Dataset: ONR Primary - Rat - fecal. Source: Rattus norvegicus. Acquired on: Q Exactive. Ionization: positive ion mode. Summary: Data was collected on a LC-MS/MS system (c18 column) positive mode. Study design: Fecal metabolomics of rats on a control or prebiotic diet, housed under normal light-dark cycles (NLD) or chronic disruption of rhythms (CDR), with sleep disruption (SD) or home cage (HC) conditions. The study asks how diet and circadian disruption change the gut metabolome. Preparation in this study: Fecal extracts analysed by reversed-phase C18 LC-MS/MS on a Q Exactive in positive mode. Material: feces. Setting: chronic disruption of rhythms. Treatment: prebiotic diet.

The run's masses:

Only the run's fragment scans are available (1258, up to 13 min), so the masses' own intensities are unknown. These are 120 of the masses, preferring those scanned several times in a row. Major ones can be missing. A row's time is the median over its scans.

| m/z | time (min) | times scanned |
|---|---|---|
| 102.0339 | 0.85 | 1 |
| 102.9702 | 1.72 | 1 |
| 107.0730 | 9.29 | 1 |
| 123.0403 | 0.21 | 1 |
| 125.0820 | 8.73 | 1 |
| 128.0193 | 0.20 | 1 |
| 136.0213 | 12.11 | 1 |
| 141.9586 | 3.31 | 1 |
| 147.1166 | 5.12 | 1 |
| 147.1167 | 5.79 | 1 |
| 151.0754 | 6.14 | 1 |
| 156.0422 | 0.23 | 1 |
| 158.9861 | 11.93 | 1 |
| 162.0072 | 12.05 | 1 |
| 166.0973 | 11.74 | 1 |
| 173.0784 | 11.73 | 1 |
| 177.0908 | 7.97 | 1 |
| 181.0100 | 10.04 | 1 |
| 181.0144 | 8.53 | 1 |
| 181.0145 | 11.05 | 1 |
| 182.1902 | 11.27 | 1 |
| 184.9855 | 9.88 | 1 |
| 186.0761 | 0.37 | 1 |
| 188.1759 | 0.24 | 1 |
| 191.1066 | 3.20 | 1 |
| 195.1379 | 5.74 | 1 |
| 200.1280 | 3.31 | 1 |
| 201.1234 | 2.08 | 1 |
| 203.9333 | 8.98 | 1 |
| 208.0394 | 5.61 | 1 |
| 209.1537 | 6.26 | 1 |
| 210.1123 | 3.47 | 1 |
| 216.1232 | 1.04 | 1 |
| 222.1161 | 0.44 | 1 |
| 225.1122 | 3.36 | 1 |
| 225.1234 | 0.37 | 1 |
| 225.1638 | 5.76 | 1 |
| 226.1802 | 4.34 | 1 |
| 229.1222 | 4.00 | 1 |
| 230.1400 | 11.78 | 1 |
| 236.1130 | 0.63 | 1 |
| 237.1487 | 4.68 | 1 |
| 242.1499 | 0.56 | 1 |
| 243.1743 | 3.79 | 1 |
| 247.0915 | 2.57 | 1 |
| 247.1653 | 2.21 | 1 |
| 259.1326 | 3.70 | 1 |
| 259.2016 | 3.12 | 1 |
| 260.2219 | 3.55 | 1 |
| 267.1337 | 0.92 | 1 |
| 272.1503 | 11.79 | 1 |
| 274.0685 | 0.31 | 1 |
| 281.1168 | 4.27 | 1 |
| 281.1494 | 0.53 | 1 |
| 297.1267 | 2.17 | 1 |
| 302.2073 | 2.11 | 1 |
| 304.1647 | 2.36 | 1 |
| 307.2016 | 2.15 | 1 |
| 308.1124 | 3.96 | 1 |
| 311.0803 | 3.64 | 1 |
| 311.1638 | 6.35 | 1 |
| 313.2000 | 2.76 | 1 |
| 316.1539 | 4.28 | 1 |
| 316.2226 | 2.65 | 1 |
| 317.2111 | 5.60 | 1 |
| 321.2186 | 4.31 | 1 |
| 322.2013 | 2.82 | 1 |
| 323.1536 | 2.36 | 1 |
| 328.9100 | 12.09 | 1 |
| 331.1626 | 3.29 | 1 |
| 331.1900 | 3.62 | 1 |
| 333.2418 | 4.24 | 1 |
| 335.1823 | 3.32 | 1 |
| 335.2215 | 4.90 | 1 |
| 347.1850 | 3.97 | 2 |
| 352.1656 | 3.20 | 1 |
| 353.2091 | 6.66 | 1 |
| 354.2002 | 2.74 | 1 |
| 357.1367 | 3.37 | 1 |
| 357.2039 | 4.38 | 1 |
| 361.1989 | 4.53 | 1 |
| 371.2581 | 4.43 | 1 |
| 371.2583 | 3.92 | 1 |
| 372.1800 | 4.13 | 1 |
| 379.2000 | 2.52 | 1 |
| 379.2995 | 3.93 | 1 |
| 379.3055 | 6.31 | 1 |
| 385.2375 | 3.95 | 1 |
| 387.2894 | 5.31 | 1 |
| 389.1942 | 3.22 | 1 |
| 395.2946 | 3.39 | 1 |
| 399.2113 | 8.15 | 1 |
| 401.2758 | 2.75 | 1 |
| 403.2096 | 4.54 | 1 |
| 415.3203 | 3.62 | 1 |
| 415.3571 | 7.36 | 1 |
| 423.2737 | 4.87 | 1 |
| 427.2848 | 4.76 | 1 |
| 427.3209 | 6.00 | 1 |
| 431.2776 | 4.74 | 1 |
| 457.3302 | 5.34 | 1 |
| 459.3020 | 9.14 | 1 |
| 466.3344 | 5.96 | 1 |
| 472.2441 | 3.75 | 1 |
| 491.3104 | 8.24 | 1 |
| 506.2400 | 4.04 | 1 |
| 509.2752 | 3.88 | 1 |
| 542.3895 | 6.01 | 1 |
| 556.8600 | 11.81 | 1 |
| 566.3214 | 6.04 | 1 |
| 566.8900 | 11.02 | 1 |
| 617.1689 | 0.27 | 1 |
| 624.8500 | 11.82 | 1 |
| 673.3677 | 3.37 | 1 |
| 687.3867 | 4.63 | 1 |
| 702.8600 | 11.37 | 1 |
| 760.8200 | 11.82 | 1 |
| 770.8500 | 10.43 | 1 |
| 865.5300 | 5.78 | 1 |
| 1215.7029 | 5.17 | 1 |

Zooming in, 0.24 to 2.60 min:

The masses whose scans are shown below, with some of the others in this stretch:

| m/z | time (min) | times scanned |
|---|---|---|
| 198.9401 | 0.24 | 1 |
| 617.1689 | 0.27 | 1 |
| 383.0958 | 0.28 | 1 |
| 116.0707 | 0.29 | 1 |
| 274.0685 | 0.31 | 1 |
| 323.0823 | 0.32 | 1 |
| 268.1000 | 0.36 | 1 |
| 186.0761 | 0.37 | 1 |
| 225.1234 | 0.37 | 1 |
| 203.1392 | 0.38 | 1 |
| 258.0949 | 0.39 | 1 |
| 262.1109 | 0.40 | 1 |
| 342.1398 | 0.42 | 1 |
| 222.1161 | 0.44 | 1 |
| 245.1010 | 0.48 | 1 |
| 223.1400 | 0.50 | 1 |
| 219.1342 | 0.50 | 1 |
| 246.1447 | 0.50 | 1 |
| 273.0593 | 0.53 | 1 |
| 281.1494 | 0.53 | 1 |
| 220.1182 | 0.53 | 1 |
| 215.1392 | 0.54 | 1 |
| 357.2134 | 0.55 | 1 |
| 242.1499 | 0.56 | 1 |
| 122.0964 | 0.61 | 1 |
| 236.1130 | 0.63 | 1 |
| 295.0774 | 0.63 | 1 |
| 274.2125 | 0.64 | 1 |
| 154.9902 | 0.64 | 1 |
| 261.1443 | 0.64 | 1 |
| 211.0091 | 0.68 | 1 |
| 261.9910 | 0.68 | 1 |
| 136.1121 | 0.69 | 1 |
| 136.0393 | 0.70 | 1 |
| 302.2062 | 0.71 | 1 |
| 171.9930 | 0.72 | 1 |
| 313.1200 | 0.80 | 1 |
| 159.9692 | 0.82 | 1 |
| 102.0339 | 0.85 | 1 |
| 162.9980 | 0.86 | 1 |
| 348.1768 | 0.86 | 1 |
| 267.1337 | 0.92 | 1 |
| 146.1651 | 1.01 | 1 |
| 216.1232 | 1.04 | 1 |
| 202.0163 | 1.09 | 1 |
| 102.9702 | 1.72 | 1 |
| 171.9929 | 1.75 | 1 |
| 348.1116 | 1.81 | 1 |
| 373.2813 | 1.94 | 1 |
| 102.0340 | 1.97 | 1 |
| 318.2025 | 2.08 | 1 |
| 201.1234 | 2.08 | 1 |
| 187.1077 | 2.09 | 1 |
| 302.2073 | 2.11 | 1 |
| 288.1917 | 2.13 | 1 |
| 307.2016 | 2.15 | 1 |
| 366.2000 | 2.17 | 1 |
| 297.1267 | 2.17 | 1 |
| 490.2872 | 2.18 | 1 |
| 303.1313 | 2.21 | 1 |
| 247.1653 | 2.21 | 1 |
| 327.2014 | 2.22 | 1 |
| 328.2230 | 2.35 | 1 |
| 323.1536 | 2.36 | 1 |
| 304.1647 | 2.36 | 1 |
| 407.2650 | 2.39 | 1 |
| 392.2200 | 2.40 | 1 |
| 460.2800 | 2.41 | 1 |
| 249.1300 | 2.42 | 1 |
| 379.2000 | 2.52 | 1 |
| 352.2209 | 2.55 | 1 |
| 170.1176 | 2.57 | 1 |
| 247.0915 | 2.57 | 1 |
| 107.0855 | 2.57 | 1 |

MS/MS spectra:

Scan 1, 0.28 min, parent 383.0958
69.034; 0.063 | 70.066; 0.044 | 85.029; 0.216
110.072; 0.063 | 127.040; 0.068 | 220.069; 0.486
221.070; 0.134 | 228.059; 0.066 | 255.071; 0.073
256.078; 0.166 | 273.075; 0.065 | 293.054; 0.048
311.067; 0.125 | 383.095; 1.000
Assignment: Fragments with one fitting formula: 127.040 C6H7O3+, 110.072 C5H8N3+, 85.029 C4H5O2+, 70.066 C4H8N+, 69.034 C4H5O+.

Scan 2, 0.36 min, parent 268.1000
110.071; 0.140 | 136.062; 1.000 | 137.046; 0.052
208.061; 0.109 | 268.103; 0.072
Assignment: Fragments with one fitting formula: 110.071 C5H8N3+.

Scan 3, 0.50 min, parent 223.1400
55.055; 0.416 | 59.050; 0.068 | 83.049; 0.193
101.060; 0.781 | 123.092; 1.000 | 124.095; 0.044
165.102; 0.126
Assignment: Ranked ion formulas (unconfirmed): C7H19N4O4+, score 0.20. Fragments with one fitting formula: 101.060 C5H9O2+, 83.049 C5H7O+.

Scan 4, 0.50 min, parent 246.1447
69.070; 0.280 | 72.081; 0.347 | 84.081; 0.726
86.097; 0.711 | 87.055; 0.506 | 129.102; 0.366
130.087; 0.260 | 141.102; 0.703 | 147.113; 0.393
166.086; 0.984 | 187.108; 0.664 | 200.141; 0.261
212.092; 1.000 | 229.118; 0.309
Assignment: C10H20N3O4+; most likely C10H19N3O4 as [M+H]+. No structure assigned. Estimated probability 0.95. Class: Carboxylic acids and derivatives.
Peak formulas, by exact mass:
229.118: C10H17N2O4+ (NH3 lost)
187.108: C8H15N2O3+ (C2H5NO lost)
166.086: C9H12NO2+
147.113: C6H15N2O2+ (C4H5NO2 lost)
141.102: C7H13N2O+
130.087: C6H12NO2+
129.102: C6H13N2O+
87.055: C3H7N2O+
86.097: C5H12N+
84.081: C5H10N+
72.081: C4H10N+
69.070: C5H9+
Possible structures for C10H19N3O4 [M+H]+ (probability):
Asparaginyl-Isoleucine, CCC(C)C(NC(=O)C(N)CC(N)=O)C(=O)O: 0.18
Asn-Leu, CC(C)CC(NC(=O)C(N)CC(N)=O)C(=O)O: 0.04
other: 0.78

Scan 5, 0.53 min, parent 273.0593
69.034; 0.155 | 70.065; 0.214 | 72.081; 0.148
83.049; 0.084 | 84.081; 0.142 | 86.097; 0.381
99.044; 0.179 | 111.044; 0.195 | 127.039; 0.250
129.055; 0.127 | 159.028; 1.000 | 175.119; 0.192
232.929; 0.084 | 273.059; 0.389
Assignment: C10H10N4NaO4+; most likely C10H10N4O4 as [M+Na]+. No structure assigned. A better scan would help confirm this. Estimated probability 0.74.
Peak formulas, by exact mass:
273.059: C10H10N4NaO4+ (precursor)
159.028: C5H4N4NaO+
129.055: C6H9O3+
127.039: C6H7O3+
111.044: C6H7O2+
99.044: C5H7O2+
83.049: C5H7O+
70.065: C4H8N+
69.034: C4H5O+
Possible structures for C10H10N4O4 [M+Na]+ (probability):
O=c1[nH]cnc2c1ncn2C1OC(CO)C2OC21: 0.07
O=c1[nH]cnc2c1ncn2C1OC(CO)=CC1O: 0.03
other: 0.90

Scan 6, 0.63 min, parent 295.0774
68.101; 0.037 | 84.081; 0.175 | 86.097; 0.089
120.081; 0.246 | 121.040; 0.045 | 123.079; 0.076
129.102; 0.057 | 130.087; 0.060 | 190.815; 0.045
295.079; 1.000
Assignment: Ranked ion formulas (unconfirmed): C9H15N2O9+, score 0.79. The first would be C9H14N2O9 as [M+H]+. If C9H15N2O9+: assigned ions: 130.087 C6H12NO2+, 129.102 C6H13N2O+, 121.040 C6H5N2O+, 120.081 C8H10N+, 86.097 C5H12N+, 84.081 C5H10N+.

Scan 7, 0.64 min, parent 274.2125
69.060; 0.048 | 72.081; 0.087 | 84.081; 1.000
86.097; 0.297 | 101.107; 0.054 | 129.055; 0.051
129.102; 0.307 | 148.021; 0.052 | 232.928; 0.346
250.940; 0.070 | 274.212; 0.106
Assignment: C13H28N3O3+; most likely C13H27N3O3 as [M+H]+. No structure assigned. Estimated probability 0.87. Class: Carboxylic acids and derivatives.
Peak formulas, by exact mass:
274.212: C13H28N3O3+ (precursor)
129.102: C6H13N2O+
129.055: C6H9O3+
101.107: C5H13N2+
86.097: C5H12N+
84.081: C5H10N+
72.081: C4H10N+

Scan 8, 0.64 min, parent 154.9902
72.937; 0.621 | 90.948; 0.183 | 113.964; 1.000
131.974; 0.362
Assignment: Reads as inorganic or metal-containing ion. Estimated probability 0.80.

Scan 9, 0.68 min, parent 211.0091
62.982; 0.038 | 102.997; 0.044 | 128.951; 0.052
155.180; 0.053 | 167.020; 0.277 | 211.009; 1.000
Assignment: Ranked ion formulas (unconfirmed): C6H11O4S2+, score 0.15. Precursor loses CO2 to 167.020.

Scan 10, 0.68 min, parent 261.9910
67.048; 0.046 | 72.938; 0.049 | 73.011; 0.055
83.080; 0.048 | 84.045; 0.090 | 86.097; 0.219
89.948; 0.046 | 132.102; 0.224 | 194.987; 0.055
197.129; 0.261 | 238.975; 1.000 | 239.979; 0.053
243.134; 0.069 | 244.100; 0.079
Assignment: Unassigned.

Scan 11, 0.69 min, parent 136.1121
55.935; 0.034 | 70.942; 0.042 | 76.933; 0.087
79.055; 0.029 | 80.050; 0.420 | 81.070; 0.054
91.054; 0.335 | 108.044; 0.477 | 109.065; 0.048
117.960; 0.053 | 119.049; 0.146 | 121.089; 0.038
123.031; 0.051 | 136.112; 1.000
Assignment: Ion formula C9H14N+; adduct and structure open.

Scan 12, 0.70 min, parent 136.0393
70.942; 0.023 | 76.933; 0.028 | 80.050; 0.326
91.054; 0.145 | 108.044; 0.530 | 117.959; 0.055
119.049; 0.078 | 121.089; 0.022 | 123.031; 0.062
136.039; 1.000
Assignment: [M+H-H2O]+ of C7H7NO3, probably 5-Aminosalicylic acid, Nc1ccc(O)c(C(=O)O)c1. Estimated probability 0.90. Class: Benzene and substituted derivatives.
Peak formulas, by exact mass:
136.039: C7H6NO2+ (precursor)
123.031: C6H5NO2+•
108.044: C6H6NO+ (CO lost)
80.050: C5H6N+ (C2O2 lost)
Possible structures for C7H7NO3 [M+H-H2O]+ (probability):
5-Aminosalicylic acid, Nc1ccc(O)c(C(=O)O)c1: 0.90
other: 0.10

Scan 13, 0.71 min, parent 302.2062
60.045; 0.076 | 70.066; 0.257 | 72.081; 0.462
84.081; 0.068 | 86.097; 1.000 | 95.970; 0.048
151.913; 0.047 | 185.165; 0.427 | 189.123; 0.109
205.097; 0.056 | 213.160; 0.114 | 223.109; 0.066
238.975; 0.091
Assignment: [M+H]+ of C14H27N3O4; a weak lead is Ile-Val-Ala, CCC(C)C(N)C(=O)NC(C(=O)NC(C)C(=O)O)C(C)C or something close to it. Estimated probability 0.51.
Peak formulas, by exact mass:
213.160: C11H21N2O2+ (C3H7NO2 lost)
189.123: C8H17N2O3+
185.165: C10H21N2O+
86.097: C5H12N+
84.081: C5H10N+
72.081: C4H10N+
70.066: C4H8N+
60.045: C2H6NO+
Possible structures for C14H27N3O4 [M+H]+ (probability):
Ile-Val-Ala, CCC(C)C(N)C(=O)NC(C(=O)NC(C)C(=O)O)C(C)C: 0.24
Val-Ile-Ala, CCC(C)C(NC(=O)C(N)C(C)C)C(=O)NC(C)C(=O)O: 0.04
Leu-Val-Ala, CC(C)CC(N)C(=O)NC(C(=O)NC(C)C(=O)O)C(C)C: 0.03
other: 0.69

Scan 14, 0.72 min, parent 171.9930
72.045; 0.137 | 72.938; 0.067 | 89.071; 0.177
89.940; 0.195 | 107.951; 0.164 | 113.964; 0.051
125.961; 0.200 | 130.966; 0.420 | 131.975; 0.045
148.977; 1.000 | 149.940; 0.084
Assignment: Reads as inorganic or metal-containing ion. Estimated probability 0.80.

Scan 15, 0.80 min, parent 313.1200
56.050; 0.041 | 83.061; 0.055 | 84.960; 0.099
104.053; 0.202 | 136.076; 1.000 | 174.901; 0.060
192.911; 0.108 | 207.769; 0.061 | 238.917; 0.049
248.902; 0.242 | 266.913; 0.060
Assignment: Fragments with one fitting formula: 136.076 C8H10NO+, 83.061 C4H7N2+. Possible markers: 136.076 (tyrosine immonium).

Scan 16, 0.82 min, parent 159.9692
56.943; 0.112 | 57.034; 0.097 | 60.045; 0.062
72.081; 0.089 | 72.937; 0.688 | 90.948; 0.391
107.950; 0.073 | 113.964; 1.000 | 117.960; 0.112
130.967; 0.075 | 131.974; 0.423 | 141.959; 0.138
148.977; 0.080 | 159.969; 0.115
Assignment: Reads as inorganic or metal-containing ion. Estimated probability 0.80.

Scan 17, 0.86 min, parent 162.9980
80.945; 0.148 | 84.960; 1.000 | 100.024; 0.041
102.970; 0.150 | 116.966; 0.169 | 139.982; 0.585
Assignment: Reads as inorganic or metal-containing ion. Estimated probability 0.80.

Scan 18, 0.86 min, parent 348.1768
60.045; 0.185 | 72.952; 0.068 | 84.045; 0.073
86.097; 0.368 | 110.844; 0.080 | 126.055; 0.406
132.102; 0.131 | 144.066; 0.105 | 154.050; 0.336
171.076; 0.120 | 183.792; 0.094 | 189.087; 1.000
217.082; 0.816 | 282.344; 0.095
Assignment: C14H26N3O7+; most likely C14H25N3O7 as [M+H]+. No structure assigned. Estimated probability 0.97.
Peak formulas, by exact mass:
217.082: C8H13N2O5+
189.087: C7H13N2O4+
171.076: C7H11N2O3+
154.050: C7H8NO3+
144.066: C6H10NO3+
132.102: C6H14NO2+
126.055: C6H8NO2+
86.097: C5H12N+
84.045: C4H6NO+
60.045: C2H6NO+
Possible structures for C14H25N3O7 [M+H]+ (probability):
Ser-Glu-Leu, CC(C)CC(NC(=O)C(CCC(=O)O)NC(=O)C(N)CO)C(=O)O: 0.24
Ser-Glu-Ile, CCC(C)C(NC(=O)C(CCC(=O)O)NC(=O)C(N)CO)C(=O)O: 0.07
other: 0.69

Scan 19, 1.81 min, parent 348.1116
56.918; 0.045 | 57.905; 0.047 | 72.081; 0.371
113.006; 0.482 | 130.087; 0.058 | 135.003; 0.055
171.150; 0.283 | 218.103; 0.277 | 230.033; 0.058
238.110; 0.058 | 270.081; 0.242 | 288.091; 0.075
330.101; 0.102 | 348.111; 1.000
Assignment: Precursor loses H2O to 330.101, C2H4O2 to 288.091. Fragments with one fitting formula: 72.081 C4H10N+.

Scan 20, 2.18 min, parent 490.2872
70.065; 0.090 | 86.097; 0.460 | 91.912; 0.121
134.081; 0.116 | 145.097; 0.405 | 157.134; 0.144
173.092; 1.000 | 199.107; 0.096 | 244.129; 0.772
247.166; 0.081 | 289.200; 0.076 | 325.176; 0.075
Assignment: C21H40N5O8+; most likely C21H39N5O8 as [M+H]+. No structure assigned. Estimated probability 0.83.
Peak formulas, by exact mass:
325.176: C16H25N2O5+
247.166: C11H23N2O4+
244.129: C10H18N3O4+
199.107: C9H15N2O3+
173.092: C7H13N2O3+
157.134: C8H17N2O+
145.097: C6H13N2O2+
134.081: C5H12NO3+
86.097: C5H12N+
70.065: C4H8N+

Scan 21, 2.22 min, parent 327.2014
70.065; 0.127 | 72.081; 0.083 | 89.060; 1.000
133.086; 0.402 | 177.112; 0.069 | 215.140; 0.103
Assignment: Fragments with one fitting formula: 133.086 C6H13O3+, 89.060 C4H9O2+, 72.081 C4H10N+, 70.065 C4H8N+. Possible markers: 133.086 (polyethylene glycol unit), 89.060 (polyethylene glycol unit).

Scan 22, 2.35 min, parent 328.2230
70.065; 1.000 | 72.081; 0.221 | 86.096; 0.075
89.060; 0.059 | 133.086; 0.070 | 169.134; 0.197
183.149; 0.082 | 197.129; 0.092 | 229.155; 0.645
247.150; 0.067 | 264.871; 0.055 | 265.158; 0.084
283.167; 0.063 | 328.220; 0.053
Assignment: [M+H]+ of C16H29N3O4; a weak lead is Diprotin B, CC(C)CC(NC(=O)C1CCCN1C(=O)C(N)C(C)C)C(=O)O or something close to it. Estimated probability 0.52.
Peak formulas, by exact mass:
328.220: C16H30N3O4+ (precursor)
283.167: C14H23N2O4+ (C2H7N lost)
229.155: C11H21N2O3+ (C5H9NO lost)
197.129: C10H17N2O2+
183.149: C10H19N2O+
169.134: C9H17N2O+
86.096: C5H12N+
72.081: C4H10N+
70.065: C4H8N+
Possible structures for C16H29N3O4 [M+H]+ (probability):
Diprotin B, CC(C)CC(NC(=O)C1CCCN1C(=O)C(N)C(C)C)C(=O)O: 0.30
CCC(C)C(NC(=O)C1CCCN1C(=O)C(N)C(C)C)C(=O)O: 0.11
other: 0.59

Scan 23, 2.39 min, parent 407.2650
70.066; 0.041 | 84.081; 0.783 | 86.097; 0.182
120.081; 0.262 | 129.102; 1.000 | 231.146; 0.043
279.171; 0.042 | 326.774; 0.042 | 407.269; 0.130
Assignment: [M+H]+ of C21H34N4O4; a weak lead is Lys-Phe-Leu, CC(C)CC(NC(=O)C(Cc1ccccc1)NC(=O)C(N)CCCCN)C(=O)O or something close to it. Estimated probability 0.53. Class: Polypeptides.
Peak formulas, by exact mass:
407.269: C21H35N4O4+ (precursor)
279.171: C15H23N2O3+
231.146: C9H19N4O3+
129.102: C6H13N2O+
120.081: C8H10N+
86.097: C5H12N+
84.081: C5H10N+
70.066: C4H8N+
Possible structures for C21H34N4O4 [M+H]+ (probability):
Lys-Phe-Leu, CC(C)CC(NC(=O)C(Cc1ccccc1)NC(=O)C(N)CCCCN)C(=O)O: 0.08
Lys-Phe-Ile, CCC(C)C(NC(=O)C(Cc1ccccc1)NC(=O)C(N)CCCCN)C(=O)O: 0.05
other: 0.87

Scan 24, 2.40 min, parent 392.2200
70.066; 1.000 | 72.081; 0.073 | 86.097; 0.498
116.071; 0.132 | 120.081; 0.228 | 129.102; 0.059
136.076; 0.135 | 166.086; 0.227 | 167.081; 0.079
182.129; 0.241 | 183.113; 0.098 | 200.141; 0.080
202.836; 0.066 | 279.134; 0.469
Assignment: C20H30N3O5+; most likely C20H29N3O5 as [M+H]+. No structure assigned. Estimated probability 0.71.
Peak formulas, by exact mass:
279.134: C14H19N2O4+
200.141: C9H18N3O2+
183.113: C9H15N2O2+
182.129: C9H16N3O+
167.081: C8H11N2O2+
166.086: C9H12NO2+
136.076: C8H10NO+
129.102: C6H13N2O+
120.081: C8H10N+
116.071: C5H10NO2+
86.097: C5H12N+
72.081: C4H10N+
70.066: C4H8N+

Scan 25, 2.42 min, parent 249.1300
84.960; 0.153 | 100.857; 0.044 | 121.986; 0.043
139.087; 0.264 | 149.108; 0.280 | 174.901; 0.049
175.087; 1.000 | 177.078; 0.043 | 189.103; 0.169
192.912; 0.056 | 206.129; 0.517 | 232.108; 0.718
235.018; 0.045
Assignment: Unassigned.

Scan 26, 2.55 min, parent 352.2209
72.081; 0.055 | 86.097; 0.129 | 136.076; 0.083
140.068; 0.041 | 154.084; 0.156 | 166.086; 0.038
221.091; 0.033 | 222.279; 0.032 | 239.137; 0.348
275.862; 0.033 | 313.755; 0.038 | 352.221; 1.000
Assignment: Ion formula probably C16H31N3NaO4+. Estimated probability 0.69.
Peak formulas, by exact mass:
352.221: C16H31N3NaO4+ (precursor)
239.137: C10H20N2NaO3+
221.091: C9H14N2NaO3+
166.086: C9H12NO2+
154.084: C6H13NNaO2+
136.076: C8H10NO+
86.097: C5H12N+
72.081: C4H10N+

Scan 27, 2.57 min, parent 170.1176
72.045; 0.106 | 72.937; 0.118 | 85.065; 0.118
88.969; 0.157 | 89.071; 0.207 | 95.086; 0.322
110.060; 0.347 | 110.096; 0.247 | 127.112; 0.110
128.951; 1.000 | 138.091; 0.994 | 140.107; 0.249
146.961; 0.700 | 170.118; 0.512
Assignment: C9H16NO2+; most likely C9H15NO2 as [M+H]+. No structure assigned. Estimated probability 0.75.
Peak formulas, by exact mass:
170.118: C9H16NO2+ (precursor)
140.107: C8H14NO+ (CH2O lost)
138.091: C8H12NO+ (CH4O lost)
127.112: C8H15O+ (HNCO lost)
110.096: C7H12N+ (C2H4O2 lost)
110.060: C6H8NO+ (C3H8O lost)
95.086: C7H11+ (C2H5NO2 lost)
85.065: C5H9O+ (C4H7NO lost)
72.045: C3H6NO+ (C6H10O lost)

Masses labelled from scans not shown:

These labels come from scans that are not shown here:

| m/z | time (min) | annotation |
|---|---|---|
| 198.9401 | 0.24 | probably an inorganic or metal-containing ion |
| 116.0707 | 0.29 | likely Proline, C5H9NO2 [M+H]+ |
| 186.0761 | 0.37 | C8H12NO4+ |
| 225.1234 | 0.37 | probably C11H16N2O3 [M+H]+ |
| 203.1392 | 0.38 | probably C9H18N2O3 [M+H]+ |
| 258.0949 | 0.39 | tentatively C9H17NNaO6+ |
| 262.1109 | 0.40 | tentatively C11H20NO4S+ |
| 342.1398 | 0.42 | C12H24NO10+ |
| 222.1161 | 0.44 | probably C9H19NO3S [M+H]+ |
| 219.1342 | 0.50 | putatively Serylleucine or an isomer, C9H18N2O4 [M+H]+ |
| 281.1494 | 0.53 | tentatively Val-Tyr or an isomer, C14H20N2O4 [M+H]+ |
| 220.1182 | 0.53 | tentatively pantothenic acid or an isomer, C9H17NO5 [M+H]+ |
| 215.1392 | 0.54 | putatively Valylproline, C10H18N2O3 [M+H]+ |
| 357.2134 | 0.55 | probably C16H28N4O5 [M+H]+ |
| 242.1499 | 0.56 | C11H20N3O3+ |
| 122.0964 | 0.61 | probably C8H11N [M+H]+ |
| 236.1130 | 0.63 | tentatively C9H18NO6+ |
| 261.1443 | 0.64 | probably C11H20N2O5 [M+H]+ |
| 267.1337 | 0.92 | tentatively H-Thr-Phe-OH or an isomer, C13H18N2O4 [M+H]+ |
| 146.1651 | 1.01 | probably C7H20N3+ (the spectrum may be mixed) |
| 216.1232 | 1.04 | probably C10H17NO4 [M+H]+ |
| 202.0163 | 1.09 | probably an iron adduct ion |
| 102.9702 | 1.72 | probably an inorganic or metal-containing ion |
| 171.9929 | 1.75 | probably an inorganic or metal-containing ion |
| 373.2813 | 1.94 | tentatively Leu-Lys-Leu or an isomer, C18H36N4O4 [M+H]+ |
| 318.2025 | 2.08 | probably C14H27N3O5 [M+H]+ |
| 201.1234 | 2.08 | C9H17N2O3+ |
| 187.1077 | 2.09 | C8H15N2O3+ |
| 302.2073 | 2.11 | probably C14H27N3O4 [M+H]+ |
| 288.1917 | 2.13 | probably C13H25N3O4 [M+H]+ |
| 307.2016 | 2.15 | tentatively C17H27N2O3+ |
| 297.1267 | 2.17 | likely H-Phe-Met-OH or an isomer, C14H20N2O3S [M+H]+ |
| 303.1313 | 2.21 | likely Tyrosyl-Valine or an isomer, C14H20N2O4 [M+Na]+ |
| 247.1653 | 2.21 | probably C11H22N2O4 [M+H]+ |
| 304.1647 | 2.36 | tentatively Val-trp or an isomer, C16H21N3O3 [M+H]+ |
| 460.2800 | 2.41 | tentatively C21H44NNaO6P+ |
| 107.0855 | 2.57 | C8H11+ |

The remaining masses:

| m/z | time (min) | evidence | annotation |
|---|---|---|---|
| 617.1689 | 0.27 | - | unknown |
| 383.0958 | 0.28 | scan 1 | unknown |
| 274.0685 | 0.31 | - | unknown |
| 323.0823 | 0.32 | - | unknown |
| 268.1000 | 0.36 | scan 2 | unknown |
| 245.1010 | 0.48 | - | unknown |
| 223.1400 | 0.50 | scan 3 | unknown |
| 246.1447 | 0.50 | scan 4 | probably C10H19N3O4 [M+H]+ |
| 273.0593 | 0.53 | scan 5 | probably C10H10N4O4 [M+Na]+ |
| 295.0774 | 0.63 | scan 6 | unknown |
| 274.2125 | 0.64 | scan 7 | probably C13H27N3O3 [M+H]+ |
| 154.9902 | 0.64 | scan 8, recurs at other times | probably an inorganic or metal-containing ion (perhaps background, or a peak's tail) |
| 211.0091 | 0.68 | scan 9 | unknown |
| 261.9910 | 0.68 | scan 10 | unknown |
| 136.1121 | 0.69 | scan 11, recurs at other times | probably C9H14N+ (perhaps background, or a peak's tail) |
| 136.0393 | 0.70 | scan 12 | likely 5-Aminosalicylic acid, C7H7NO3 [M+H-H2O]+ |
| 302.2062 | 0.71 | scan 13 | tentatively Ile-Val-Ala or an isomer, C14H27N3O4 [M+H]+ |
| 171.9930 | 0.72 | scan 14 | probably an inorganic or metal-containing ion |
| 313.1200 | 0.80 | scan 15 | unknown |
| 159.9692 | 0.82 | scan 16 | probably an inorganic or metal-containing ion |
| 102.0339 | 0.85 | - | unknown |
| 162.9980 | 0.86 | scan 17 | probably an inorganic or metal-containing ion |
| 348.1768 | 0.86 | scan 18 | probably C14H25N3O7 [M+H]+ |
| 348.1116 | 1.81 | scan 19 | unknown |
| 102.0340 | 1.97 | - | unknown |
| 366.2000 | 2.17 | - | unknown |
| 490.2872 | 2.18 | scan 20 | probably C21H39N5O8 [M+H]+ |
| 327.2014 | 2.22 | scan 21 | unknown |
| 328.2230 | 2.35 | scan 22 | tentatively Diprotin B or an isomer, C16H29N3O4 [M+H]+ |
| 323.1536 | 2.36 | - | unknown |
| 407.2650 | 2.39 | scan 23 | tentatively Lys-Phe-Leu or an isomer, C21H34N4O4 [M+H]+ |
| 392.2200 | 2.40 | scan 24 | probably C20H29N3O5 [M+H]+ |
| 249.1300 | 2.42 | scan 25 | unknown |
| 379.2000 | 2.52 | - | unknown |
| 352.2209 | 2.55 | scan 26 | tentatively C16H31N3NaO4+ |
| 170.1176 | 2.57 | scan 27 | probably C9H15NO2 [M+H]+ |
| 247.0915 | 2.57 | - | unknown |